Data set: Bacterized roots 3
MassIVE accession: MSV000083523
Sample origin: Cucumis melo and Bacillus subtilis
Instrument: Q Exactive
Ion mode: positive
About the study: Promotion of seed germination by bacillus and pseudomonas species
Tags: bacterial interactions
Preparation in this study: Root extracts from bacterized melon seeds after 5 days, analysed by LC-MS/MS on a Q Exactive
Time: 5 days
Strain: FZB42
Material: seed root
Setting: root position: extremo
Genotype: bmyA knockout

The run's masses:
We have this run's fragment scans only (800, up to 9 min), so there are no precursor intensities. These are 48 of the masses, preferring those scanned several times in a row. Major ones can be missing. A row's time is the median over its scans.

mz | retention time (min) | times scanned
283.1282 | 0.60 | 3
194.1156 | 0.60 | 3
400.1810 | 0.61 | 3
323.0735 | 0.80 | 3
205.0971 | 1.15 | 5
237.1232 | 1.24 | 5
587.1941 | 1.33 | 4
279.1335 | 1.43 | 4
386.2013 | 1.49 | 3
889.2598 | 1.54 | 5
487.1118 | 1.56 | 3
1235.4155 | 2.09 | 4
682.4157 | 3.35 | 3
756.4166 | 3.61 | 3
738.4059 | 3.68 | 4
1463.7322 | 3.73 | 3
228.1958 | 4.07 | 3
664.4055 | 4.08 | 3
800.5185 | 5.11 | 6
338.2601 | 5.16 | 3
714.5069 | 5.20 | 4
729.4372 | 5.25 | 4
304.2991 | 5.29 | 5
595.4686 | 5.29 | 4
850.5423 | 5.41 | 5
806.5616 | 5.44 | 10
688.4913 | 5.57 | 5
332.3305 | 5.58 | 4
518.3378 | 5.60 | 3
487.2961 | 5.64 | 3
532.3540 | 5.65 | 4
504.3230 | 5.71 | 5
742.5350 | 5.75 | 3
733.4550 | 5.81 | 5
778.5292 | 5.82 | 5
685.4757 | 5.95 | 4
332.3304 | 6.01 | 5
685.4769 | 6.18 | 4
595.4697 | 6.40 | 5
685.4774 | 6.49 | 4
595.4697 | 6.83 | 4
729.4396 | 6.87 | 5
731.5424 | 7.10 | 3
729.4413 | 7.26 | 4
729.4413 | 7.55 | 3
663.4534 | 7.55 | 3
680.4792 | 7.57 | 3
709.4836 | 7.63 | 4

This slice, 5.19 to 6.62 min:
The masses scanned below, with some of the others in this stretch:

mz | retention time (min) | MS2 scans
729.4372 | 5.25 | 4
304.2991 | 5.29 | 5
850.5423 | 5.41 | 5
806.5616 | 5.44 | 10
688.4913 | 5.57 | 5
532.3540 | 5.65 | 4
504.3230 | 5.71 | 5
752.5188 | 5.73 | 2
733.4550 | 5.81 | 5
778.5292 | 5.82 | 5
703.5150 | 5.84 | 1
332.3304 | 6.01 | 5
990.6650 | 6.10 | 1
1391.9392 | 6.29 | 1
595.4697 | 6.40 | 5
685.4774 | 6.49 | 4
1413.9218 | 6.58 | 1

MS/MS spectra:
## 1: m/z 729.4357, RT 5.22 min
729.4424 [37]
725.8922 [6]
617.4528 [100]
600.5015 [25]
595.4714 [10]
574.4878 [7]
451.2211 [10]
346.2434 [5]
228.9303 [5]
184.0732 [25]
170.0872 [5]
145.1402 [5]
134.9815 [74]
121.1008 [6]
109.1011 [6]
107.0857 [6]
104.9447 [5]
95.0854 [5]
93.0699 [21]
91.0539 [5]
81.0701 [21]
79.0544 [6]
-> Fragments with one fitting formula: 121.1008 C9H13+, 109.1011 C8H13+, 107.0857 C8H11+, 93.0699 C7H9+, 81.0701 C6H9+. No confident formula. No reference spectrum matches.

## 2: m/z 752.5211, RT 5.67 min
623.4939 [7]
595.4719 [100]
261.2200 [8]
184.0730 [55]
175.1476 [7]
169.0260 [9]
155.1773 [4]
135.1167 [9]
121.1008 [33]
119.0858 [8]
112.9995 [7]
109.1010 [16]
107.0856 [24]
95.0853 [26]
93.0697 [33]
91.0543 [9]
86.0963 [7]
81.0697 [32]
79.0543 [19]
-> Level 3: PC 34:5 | C42H74NO8P | [M+H]+.

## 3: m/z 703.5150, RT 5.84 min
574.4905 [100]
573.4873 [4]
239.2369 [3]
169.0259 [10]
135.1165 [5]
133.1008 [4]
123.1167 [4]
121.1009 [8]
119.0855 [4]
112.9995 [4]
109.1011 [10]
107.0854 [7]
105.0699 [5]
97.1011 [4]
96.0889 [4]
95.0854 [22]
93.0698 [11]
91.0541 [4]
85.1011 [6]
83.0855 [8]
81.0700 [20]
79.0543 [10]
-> Fragments with one fitting formula: 109.1011 C8H13+, 95.0854 C7H11+, 93.0698 C7H9+, 81.0700 C6H9+, 79.0543 C6H7+. No confident formula. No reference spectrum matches.

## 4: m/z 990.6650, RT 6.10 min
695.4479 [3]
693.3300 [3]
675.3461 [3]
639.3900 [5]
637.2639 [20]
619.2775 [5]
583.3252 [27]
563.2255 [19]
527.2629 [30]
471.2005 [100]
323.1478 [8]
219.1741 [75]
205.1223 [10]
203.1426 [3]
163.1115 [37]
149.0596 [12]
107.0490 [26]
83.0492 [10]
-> Fragments with one fitting formula: 163.1115 C11H15O+, 107.0490 C7H7O+, 83.0492 C5H7O+. No confident formula. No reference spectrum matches.

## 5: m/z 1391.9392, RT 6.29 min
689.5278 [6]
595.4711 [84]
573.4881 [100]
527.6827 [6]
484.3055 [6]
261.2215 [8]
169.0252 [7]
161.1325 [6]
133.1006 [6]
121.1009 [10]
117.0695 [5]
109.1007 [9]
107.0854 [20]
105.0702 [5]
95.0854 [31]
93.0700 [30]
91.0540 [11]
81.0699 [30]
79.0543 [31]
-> Ion formula C76H138NaO16P2+; adduct and structure open. This ion alone may not settle the call. Much of the strong signal is not assigned to this ion.

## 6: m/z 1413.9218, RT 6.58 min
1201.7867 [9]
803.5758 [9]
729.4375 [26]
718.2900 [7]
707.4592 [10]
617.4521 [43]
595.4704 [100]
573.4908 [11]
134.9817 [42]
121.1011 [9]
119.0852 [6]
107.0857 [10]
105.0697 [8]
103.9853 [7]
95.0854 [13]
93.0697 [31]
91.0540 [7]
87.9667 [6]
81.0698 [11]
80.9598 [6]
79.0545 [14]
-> Best ion formula, uncertain: C80H135O16P2+. This ion alone may not settle the call. Much of the strong signal is not assigned to this ion.

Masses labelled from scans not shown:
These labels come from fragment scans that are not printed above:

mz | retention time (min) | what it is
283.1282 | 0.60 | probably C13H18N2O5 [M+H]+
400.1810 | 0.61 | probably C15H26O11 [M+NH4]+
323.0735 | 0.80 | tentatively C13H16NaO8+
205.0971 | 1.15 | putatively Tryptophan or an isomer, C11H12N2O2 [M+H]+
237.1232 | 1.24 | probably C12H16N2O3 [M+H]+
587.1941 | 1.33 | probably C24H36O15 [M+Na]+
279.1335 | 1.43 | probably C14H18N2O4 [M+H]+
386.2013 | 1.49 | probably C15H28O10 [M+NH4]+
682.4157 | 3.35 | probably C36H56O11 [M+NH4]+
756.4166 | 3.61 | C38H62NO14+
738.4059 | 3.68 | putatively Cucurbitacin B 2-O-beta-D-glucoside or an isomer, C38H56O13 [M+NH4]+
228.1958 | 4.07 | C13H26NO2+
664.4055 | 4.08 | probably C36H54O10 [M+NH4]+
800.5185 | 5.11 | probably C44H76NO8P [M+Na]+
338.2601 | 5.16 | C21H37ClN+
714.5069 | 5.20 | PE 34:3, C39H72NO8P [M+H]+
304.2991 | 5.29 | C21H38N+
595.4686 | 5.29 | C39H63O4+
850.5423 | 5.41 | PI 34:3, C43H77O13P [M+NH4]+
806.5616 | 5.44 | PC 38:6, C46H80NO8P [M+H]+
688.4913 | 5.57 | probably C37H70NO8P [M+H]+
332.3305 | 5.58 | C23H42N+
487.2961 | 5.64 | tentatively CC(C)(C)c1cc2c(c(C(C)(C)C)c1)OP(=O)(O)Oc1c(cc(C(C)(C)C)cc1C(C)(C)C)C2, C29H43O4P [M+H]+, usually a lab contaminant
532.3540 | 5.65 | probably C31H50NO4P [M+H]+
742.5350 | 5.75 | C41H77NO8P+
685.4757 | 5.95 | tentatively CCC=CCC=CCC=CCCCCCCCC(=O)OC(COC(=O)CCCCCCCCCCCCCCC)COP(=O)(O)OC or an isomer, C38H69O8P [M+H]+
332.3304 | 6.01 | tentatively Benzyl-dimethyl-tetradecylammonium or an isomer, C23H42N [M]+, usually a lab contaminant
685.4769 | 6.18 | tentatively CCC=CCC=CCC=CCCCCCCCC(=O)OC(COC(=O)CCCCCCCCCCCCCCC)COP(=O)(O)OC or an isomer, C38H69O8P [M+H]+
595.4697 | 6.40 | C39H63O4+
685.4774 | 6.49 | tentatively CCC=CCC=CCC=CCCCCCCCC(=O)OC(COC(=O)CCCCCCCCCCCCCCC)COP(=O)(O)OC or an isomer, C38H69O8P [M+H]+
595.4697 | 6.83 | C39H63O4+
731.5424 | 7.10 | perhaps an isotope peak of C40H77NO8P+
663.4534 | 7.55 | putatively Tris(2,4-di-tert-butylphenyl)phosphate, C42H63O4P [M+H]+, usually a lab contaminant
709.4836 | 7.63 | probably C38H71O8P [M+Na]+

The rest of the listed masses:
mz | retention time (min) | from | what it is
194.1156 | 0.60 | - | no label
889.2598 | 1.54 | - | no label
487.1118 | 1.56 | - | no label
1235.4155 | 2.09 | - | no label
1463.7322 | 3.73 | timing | probably [2M+Na]+ of the molecule that gives 738.4059 (putatively Cucurbitacin B 2-O-beta-D-glucoside or an isomer)
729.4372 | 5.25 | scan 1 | no label
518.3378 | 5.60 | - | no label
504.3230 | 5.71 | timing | probably [M+NH4]+ of the molecule that gives 487.2961 (C29H43O4P), usually a lab contaminant
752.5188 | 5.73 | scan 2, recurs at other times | PC 34:5, C42H74NO8P [M+H]+ (perhaps background, or a peak's tail)
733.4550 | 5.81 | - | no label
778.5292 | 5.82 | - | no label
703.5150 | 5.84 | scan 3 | no label
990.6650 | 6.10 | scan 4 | no label
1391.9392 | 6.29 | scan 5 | probably C76H138NaO16P2+ (the spectrum may be mixed)
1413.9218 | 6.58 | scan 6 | tentatively C80H135O16P2+ (the spectrum may be mixed)
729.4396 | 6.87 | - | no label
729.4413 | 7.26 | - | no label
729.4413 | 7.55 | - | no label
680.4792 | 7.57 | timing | probably [M+NH4]+ of the molecule that gives 663.4534 (putatively Tris(2,4-di-tert-butylphenyl)phosphate), usually a lab contaminant

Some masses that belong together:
- At 3.68 min, 2 masses probably come from one molecule, putatively Cucurbitacin B 2-O-beta-D-glucoside or an isomer (C38H56O13): 738.4059 [M+NH4]+ and 1463.7322 [2M+Na]+.
- At 5.64 min, 2 masses probably come from one molecule, tentatively CC(C)(C)c1cc2c(c(C(C)(C)C)c1)OP(=O)(O)Oc1c(cc(C(C)(C)C)cc1C(C)(C)C)C2 (C29H43O4P), usually a lab contaminant: 487.2961 [M+H]+ and 504.3230 [M+NH4]+.
- At 7.55 min, 2 masses probably come from one molecule, putatively Tris(2,4-di-tert-butylphenyl)phosphate (C42H63O4P), usually a lab contaminant: 663.4534 [M+H]+ and 680.4792 [M+NH4]+.